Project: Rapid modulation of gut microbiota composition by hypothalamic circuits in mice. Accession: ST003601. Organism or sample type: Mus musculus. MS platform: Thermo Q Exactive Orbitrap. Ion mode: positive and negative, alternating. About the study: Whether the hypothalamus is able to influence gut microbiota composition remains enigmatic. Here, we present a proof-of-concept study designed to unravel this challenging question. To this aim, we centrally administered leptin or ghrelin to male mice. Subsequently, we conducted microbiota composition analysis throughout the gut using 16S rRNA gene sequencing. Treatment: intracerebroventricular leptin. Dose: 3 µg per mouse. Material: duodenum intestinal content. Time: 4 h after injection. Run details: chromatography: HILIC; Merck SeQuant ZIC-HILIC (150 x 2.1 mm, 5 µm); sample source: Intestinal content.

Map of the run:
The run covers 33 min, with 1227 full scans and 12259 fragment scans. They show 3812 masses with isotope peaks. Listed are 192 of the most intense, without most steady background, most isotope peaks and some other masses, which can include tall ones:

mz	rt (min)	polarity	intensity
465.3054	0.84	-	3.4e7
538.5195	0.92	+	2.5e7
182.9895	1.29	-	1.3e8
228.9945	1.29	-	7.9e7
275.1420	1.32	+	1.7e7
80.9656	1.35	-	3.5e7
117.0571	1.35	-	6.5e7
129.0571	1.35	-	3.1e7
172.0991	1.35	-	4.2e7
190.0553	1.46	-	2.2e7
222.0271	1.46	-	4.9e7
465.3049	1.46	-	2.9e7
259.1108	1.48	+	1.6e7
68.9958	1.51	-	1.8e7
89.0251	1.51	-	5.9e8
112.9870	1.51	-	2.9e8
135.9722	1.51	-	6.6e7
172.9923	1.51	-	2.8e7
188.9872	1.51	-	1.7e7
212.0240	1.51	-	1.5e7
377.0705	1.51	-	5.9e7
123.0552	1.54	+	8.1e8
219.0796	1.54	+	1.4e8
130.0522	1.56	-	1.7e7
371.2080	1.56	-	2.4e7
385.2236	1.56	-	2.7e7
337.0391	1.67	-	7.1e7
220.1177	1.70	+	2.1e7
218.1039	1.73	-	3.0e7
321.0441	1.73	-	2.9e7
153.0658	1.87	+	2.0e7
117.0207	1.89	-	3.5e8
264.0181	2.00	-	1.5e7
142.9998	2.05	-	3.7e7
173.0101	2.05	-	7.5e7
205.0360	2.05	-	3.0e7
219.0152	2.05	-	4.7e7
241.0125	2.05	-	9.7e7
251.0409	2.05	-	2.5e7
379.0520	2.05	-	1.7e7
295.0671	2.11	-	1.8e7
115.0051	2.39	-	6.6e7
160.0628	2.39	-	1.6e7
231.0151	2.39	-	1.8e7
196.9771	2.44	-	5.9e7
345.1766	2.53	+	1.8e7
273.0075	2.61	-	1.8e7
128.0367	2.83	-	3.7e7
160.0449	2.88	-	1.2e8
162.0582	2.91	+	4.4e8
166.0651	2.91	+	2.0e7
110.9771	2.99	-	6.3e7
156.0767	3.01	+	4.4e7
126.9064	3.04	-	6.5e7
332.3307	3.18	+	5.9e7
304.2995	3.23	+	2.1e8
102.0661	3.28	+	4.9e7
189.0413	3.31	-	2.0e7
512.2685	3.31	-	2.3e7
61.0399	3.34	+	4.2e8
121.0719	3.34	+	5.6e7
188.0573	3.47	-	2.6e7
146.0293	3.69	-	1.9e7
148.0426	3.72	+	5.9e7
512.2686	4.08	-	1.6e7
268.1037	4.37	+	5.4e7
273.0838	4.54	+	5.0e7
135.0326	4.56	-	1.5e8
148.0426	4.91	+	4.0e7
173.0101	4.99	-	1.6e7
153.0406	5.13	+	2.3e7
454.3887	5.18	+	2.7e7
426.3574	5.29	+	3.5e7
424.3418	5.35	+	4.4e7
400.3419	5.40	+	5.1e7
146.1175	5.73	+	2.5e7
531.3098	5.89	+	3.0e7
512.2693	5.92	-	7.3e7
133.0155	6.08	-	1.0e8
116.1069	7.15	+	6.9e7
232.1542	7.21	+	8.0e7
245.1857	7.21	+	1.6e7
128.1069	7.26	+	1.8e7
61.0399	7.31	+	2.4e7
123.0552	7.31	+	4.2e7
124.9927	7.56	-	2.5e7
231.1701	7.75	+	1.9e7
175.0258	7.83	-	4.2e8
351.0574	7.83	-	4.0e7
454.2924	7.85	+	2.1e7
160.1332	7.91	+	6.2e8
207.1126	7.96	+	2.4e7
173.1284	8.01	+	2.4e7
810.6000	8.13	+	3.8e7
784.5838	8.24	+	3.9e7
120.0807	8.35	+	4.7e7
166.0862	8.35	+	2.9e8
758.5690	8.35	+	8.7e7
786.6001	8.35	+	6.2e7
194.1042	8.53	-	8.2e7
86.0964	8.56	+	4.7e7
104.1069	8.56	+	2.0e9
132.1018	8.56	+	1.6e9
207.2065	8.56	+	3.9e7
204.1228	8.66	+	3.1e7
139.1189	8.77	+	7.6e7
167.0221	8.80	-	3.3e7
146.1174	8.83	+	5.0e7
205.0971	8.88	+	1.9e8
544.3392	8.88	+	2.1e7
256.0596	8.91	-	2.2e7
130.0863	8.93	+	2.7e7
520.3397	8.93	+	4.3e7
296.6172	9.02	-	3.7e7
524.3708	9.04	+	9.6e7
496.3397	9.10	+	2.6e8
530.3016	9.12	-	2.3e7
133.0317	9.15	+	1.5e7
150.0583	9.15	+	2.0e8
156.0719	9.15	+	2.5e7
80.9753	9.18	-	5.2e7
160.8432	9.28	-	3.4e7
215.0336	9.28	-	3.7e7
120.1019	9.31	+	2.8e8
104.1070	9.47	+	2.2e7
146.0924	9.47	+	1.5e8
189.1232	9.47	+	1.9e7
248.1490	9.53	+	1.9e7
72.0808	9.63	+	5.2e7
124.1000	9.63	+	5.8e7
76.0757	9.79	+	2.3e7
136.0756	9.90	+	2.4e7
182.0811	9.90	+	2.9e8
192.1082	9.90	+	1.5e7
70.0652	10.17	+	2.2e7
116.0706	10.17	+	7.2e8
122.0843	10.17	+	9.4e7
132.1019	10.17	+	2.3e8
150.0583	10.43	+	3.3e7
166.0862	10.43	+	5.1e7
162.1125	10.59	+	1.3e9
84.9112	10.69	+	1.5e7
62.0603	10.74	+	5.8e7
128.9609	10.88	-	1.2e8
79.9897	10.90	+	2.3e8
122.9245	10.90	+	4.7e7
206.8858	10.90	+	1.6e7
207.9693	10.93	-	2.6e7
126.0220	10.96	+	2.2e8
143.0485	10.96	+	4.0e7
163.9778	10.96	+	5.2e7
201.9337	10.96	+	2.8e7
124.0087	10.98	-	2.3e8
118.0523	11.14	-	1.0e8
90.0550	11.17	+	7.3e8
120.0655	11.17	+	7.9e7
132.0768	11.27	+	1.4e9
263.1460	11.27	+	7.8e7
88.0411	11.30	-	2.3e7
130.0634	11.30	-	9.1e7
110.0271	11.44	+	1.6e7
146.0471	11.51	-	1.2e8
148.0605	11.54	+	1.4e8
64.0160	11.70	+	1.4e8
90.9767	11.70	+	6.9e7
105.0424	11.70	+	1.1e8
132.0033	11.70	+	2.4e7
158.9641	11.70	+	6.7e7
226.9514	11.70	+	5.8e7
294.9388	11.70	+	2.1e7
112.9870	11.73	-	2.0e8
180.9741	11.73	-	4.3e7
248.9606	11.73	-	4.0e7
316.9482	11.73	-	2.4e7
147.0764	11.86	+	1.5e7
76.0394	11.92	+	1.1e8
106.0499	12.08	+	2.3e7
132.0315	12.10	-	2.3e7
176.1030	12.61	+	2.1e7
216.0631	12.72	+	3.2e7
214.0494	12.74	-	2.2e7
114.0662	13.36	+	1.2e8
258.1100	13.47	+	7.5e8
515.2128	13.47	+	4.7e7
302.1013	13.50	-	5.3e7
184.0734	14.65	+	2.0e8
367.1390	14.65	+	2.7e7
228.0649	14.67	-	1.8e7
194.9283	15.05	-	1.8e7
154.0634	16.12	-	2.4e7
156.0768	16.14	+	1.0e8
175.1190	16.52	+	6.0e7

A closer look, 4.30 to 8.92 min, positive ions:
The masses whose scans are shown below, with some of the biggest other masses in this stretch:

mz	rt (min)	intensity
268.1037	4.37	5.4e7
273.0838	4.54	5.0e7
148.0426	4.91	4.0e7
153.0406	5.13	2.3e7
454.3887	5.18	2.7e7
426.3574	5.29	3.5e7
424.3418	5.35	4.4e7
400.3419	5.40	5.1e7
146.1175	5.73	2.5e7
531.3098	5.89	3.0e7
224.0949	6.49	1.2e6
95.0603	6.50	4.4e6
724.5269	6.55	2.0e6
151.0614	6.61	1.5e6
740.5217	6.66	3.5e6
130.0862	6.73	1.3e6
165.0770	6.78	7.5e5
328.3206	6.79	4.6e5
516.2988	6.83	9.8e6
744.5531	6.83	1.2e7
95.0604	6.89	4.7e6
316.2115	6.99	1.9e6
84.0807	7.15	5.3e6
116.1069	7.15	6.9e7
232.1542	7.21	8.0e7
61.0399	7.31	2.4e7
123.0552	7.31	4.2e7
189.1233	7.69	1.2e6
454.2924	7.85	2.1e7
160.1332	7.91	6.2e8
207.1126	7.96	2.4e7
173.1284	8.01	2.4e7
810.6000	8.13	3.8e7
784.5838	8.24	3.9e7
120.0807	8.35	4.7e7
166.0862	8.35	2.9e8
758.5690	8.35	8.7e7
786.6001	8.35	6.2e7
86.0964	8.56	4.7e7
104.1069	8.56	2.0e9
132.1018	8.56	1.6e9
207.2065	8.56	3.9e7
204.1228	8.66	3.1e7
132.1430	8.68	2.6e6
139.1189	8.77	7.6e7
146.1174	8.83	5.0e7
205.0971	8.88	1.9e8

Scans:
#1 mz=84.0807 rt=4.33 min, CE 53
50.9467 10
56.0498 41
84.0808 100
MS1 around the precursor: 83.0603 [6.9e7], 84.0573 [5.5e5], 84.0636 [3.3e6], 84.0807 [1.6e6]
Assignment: Ion formula C5H10N+; adduct and structure open. May be an in-source fragment.
Annotated peaks: 84.0808 C5H10N+ precursor; 56.0498 C3H6N+ (loss of C2H4)

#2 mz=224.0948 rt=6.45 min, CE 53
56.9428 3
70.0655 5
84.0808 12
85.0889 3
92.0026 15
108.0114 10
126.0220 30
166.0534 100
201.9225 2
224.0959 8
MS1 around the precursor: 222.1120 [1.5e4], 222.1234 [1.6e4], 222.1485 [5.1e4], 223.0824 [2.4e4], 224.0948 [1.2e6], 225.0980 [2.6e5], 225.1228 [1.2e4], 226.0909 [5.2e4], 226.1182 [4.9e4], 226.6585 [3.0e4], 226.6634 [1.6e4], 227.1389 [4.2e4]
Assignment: Tentative formulas, best first: C8H18NO4S+ 0.88. If C8H18NO4S+: assigned ions: 166.0534 C5H12NO3S+, 126.0220 C2H8NO3S+, 108.0114 C2H6NO2S+, 84.0808 C5H10N+, 70.0655 C4H8N+.

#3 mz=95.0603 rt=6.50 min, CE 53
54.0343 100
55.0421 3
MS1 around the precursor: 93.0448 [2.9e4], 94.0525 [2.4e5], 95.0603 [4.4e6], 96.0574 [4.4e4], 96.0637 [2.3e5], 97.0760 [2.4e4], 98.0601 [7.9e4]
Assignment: Ion formula C5H7N2+; adduct and structure open. May be an in-source fragment.
Annotated peaks: 54.0343 C3H4N+ (loss of C2H3N)

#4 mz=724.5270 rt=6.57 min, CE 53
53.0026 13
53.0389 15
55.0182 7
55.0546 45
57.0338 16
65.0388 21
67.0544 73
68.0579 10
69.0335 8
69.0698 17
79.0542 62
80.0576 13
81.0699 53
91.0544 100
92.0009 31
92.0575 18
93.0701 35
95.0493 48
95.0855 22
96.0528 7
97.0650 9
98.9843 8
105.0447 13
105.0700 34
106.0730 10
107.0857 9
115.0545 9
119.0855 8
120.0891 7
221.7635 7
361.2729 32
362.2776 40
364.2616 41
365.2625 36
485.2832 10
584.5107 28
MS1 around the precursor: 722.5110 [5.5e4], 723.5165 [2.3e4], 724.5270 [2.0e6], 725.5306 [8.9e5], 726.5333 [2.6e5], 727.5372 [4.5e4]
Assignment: Ion formula C41H75NO7P+; adduct and structure open. Class: Glycerophospholipids.
Annotated peaks: 364.2616 C18H39NO4P+; 119.0855 C9H11+; 115.0545 C9H7+; 107.0857 C8H11+; 105.0700 C8H9+; 98.9843 H4O4P+; 97.0650 C6H9O+; 95.0855 C7H11+; 95.0493 C6H7O+; 93.0701 C7H9+; 91.0544 C7H7+; 81.0699 C6H9+; 79.0542 C6H7+; 69.0698 C5H9+; 69.0335 C4H5O+; 67.0544 C5H7+; 65.0388 C5H5+; 57.0338 C3H5O+; 55.0546 C4H7+; 55.0182 C3H3O+; 53.0389 C4H5+; 53.0026 C3HO+

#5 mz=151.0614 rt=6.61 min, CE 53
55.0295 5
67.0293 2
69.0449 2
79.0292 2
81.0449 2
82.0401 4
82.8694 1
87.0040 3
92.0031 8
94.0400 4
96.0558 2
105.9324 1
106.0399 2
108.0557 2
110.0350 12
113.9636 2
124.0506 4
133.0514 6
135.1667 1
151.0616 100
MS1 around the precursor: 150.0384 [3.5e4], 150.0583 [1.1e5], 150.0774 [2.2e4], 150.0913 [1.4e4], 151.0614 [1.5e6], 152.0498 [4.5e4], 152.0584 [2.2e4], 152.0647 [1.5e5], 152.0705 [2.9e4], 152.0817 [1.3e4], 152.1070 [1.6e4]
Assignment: Ion formula C6H7N4O+; adduct and structure open. Class: Imidazopyrimidines.
Annotated peaks: 151.0616 C6H7N4O+ precursor; 133.0514 C6H5N4+ (loss of H2O); 124.0506 C5H6N3O+ (loss of HCN); 110.0350 C4H4N3O+ (loss of C2H3N); 108.0557 C5H6N3+ (loss of HNCO); 106.0399 C5H4N3+ (loss of CH3NO); 96.0558 C4H6N3+ (loss of C2HNO); 94.0400 C4H4N3+ (loss of C2H3NO); 82.0401 C3H4N3+ (loss of C3H3NO); 81.0449 C4H5N2+ (loss of C2H2N2O); 79.0292 C4H3N2+ (loss of C2H4N2O); 69.0449 C3H5N2+ (loss of C3H2N2O); 67.0293 C3H3N2+ (loss of C3H4N2O); 55.0295 C2H3N2+ (loss of C4H4N2O)

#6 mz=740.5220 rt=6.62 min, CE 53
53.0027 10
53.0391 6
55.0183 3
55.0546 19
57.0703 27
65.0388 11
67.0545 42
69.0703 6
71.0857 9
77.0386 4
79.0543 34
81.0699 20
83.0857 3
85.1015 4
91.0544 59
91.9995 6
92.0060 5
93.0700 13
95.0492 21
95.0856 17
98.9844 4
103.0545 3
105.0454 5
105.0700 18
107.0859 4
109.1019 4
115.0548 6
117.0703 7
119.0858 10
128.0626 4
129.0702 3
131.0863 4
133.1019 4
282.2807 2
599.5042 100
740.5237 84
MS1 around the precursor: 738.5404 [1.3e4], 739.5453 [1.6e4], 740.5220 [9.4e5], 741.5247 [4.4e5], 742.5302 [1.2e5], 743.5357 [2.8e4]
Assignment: Level 3: PE 36:4 | C41H74NO8P | [M+H]+.
Annotated peaks: 740.5237 C41H75NO8P+ precursor; 599.5042 C39H67O4+ (loss of C2H8NO4P); 119.0858 C9H11+; 117.0703 C9H9+; 115.0548 C9H7+; 109.1019 C8H13+; 107.0859 C8H11+; 105.0700 C8H9+; 98.9844 H4O4P+; 95.0856 C7H11+; 95.0492 C6H7O+; 93.0700 C7H9+; 91.0544 C7H7+; 85.1015 C6H13+; 81.0699 C6H9+; 79.0543 C6H7+; 77.0386 C6H5+; 71.0857 C5H11+; 69.0703 C5H9+; 67.0545 C5H7+; 65.0388 C5H5+; 57.0703 C4H9+; 55.0546 C4H7+; 53.0391 C4H5+; 53.0027 C3HO+

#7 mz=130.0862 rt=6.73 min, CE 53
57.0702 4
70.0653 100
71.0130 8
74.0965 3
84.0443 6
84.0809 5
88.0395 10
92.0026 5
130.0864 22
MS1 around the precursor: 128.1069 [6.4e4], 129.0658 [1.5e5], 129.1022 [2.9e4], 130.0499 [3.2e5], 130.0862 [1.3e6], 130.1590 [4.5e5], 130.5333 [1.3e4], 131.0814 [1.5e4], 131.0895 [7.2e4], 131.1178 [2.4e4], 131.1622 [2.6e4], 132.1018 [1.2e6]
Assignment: Ion formula C6H12NO2+; adduct and structure open. May be an in-source fragment.
Annotated peaks: 130.0864 C6H12NO2+ precursor; 88.0395 C3H6NO2+ (loss of C3H6); 84.0809 C5H10N+ (loss of CH2O2); 84.0443 C4H6NO+ (loss of C2H6O); 71.0130 C3H3O2+ (loss of C3H9N); 70.0653 C4H8N+ (loss of C2H4O2)

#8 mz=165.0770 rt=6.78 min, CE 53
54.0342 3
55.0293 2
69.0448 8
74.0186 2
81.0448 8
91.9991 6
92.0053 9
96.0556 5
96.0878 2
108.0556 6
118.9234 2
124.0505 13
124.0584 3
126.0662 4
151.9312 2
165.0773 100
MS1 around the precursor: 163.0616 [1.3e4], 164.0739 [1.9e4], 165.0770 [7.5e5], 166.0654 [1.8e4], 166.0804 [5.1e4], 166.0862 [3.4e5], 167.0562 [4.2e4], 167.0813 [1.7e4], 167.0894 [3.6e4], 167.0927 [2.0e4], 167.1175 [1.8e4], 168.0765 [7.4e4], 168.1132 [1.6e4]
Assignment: Ion formula C7H9N4O+; adduct and structure open. Class: Imidazopyrimidines.
Annotated peaks: 165.0773 C7H9N4O+ precursor; 126.0662 C5H8N3O+ (loss of C2HN); 124.0505 C5H6N3O+ (loss of C2H3N); 108.0556 C5H6N3+ (loss of C2H3NO); 96.0556 C4H6N3+ (loss of C3H3NO); 81.0448 C4H5N2+ (loss of C3H4N2O); 69.0448 C3H5N2+ (loss of C4H4N2O); 55.0293 C2H3N2+ (loss of C5H6N2O); 54.0342 C3H4N+ (loss of C4H5N3O)

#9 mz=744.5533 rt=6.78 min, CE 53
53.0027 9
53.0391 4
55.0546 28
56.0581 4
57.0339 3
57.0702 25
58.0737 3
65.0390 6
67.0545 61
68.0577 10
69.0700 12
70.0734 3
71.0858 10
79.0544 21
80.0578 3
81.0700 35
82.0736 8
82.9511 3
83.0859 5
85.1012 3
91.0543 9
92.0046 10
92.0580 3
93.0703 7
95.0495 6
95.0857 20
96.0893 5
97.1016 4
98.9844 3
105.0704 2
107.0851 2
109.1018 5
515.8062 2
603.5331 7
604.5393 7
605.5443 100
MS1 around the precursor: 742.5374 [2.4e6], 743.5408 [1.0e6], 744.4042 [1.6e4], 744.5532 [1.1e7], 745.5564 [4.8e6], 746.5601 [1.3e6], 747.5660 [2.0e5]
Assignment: Ion formula C41H79NO8P+; adduct and structure open. Class: Glycerophospholipids.
Annotated peaks: 109.1018 C8H13+; 97.1016 C7H13+; 95.0857 C7H11+; 95.0495 C6H7O+; 93.0703 C7H9+; 91.0543 C7H7+; 83.0859 C6H11+; 81.0700 C6H9+; 79.0544 C6H7+; 71.0858 C5H11+; 69.0700 C5H9+; 67.0545 C5H7+; 65.0390 C5H5+; 57.0702 C4H9+; 55.0546 C4H7+; 53.0391 C4H5+; 53.0027 C3HO+

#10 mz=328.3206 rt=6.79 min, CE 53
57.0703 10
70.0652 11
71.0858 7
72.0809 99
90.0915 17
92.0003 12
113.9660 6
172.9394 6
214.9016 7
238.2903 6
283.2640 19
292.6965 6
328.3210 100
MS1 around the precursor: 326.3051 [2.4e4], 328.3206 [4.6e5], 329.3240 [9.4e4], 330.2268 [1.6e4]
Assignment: C20H42NO2+; most likely C20H41NO2 as [M+H]+. No structure assigned. Class: Fatty Acyls.
Candidates for C20H41NO2 [M+H]+, with the chance of each: 2-(dimethylamino)ethyl hexadecanoate, CCCCCCCCCCCCCCCC(=O)OCCN(C)C (16%); 1-(dimethylamino)ethyl hexadecanoate, CCCCCCCCCCCCCCCC(=O)OC(C)N(C)C (9%); something else (75%)
Annotated peaks: 328.3210 C20H42NO2+ precursor; 283.2640 C18H35O2+ (loss of C2H7N); 90.0915 C4H12NO+; 72.0809 C4H10N+; 71.0858 C5H11+; 70.0652 C4H8N+; 57.0703 C4H9+

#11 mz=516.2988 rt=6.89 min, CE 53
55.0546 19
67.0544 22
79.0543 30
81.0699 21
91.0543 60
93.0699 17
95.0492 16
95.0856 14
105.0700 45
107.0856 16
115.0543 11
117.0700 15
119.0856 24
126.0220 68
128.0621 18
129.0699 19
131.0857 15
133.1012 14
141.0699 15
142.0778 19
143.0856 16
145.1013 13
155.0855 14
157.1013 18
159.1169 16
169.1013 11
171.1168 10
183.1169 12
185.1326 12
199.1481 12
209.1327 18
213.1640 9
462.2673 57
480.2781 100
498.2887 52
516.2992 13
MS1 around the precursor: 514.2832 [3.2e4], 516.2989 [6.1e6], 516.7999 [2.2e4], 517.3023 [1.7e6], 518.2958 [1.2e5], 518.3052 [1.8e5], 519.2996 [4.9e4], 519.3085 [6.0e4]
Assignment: Ion formula C26H46NO7S+; adduct and structure open. Class: Steroids and steroid derivatives.
Annotated peaks: 516.2992 C26H46NO7S+ precursor; 498.2887 C26H44NO6S+ (loss of H2O); 480.2781 C26H42NO5S+ (loss of 2 H2O); 462.2673 C26H40NO4S+ (loss of 3 H2O); 213.1640 C16H21+; 209.1327 C16H17+; 199.1481 C15H19+; 185.1326 C14H17+; 183.1169 C14H15+; 171.1168 C13H15+; 169.1013 C13H13+; 159.1169 C12H15+; 157.1013 C12H13+; 155.0855 C12H11+; 145.1013 C11H13+; 143.0856 C11H11+; 142.0778 C11H10+•; 141.0699 C11H9+; 133.1012 C10H13+; 131.0857 C10H11+; 129.0699 C10H9+; 128.0621 C10H8+•; 126.0220 C2H8NO3S+; 119.0856 C9H11+; 117.0700 C9H9+; 115.0543 C9H7+; 107.0856 C8H11+; 105.0700 C8H9+; 95.0856 C7H11+; 95.0492 C6H7O+; 93.0699 C7H9+; 91.0543 C7H7+; 81.0699 C6H9+; 79.0543 C6H7+; 67.0544 C5H7+; 55.0546 C4H7+

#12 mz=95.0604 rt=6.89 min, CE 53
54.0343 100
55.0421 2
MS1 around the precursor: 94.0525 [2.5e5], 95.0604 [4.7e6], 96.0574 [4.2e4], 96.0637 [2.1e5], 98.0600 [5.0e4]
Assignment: Ion formula C5H7N2+; adduct and structure open. May be an in-source fragment.
Annotated peaks: 54.0343 C3H4N+ (loss of C2H3N)

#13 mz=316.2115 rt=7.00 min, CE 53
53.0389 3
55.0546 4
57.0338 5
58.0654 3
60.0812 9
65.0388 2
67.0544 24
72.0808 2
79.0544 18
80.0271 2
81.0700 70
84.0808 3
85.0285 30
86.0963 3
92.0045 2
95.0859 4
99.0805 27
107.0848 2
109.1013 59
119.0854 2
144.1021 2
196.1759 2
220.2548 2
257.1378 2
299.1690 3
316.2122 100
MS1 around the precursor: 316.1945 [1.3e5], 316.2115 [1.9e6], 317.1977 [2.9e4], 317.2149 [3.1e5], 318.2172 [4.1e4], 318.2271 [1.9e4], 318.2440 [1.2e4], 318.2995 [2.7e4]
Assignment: CAR 9:1;O, C16H29NO5, [M+H]+; acylcarnitine by its class-specific fragments.
Annotated peaks: 316.2122 C16H30NO5+ precursor; 109.1013 C8H13+; 99.0805 C6H11O+; 95.0859 C7H11+; 86.0963 C5H12N+; 85.0285 C4H5O2+; 84.0808 C5H10N+; 81.0700 C6H9+; 79.0544 C6H7+; 67.0544 C5H7+; 60.0812 C3H10N+; 58.0654 C3H8N+; 57.0338 C3H5O+; 55.0546 C4H7+; 53.0389 C4H5+

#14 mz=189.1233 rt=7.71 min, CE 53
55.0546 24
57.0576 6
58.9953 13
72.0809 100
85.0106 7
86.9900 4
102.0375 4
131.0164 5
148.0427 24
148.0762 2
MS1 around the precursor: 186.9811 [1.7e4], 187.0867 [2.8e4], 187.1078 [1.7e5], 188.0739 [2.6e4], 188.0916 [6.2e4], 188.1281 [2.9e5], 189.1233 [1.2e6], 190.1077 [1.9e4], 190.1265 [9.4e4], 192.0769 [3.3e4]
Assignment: C8H17N2O3+; most likely C8H16N2O3 as [M+H]+. No structure assigned. This spectrum alone may not be enough to confirm it.
Candidates for C8H16N2O3 [M+H]+, with the chance of each: Val-L-Ala, CC(NC(=O)C(N)C(C)C)C(=O)O (43%); something else (57%)
Annotated peaks: 72.0809 C4H10N+ (loss of C4H7NO3); 55.0546 C4H7+ (loss of C4H10N2O3)

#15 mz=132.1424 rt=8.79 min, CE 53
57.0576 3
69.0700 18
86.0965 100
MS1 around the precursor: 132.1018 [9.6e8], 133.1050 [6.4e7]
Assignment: No confident match or formula. The spectrum may be mixed.

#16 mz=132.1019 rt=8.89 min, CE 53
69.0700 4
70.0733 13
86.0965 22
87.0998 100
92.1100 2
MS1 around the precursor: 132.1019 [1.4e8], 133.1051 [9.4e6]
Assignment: C6H14NO2+; most likely C6H13NO2 as [M+H]+. No structure assigned. Much of the strong signal is not assigned to this ion.

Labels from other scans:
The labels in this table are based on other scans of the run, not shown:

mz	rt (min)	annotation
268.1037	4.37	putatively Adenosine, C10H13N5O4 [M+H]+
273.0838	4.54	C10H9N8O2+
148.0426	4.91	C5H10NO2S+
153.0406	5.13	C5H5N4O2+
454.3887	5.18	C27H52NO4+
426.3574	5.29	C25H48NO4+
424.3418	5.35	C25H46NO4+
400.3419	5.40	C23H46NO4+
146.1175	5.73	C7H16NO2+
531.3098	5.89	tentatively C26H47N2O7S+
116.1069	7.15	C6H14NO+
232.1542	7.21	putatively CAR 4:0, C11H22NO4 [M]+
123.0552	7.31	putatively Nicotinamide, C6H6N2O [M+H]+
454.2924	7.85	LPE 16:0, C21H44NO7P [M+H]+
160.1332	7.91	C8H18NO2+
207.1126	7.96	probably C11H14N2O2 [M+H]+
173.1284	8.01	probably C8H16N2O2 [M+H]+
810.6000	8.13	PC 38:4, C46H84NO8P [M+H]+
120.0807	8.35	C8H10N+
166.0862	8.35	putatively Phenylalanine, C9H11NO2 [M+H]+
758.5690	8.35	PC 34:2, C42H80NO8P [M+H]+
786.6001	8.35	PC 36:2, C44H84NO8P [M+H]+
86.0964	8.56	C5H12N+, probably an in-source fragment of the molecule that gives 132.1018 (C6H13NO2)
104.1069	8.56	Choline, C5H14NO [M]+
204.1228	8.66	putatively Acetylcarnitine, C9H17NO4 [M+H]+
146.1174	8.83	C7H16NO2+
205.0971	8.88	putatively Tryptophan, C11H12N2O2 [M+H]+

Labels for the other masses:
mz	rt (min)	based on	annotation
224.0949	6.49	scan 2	unknown
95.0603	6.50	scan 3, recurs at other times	C5H7N2+ (perhaps background, or a peak's tail)
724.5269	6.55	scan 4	C41H75NO7P+
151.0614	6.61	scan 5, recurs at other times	C6H7N4O+ (perhaps background, or a peak's tail)
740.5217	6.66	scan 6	PE 36:4, C41H74NO8P [M+H]+
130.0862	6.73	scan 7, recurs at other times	C6H12NO2+ (perhaps background, or a peak's tail)
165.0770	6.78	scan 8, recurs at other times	C7H9N4O+ (perhaps background, or a peak's tail)
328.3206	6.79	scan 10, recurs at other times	probably C20H41NO2 [M+H]+ (perhaps background, or a peak's tail)
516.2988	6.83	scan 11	C26H46NO7S+
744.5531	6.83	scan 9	C41H79NO8P+
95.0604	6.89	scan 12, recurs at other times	C5H7N2+ (perhaps background, or a peak's tail)
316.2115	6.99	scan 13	CAR 9:1;O, C16H29NO5 [M+H]+
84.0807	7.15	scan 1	C5H10N+
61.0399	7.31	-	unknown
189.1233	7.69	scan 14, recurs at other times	probably C8H16N2O3 [M+H]+ (perhaps background, or a peak's tail)
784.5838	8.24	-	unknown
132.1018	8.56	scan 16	probably C6H13NO2 [M+H]+ (the spectrum may be mixed)
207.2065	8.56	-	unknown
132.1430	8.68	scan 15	unknown
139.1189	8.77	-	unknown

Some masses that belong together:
- At 8.56 min, 2 masses probably come from one molecule, C6H13NO2: 132.1018 [M+H]+ and 86.0964 fragment.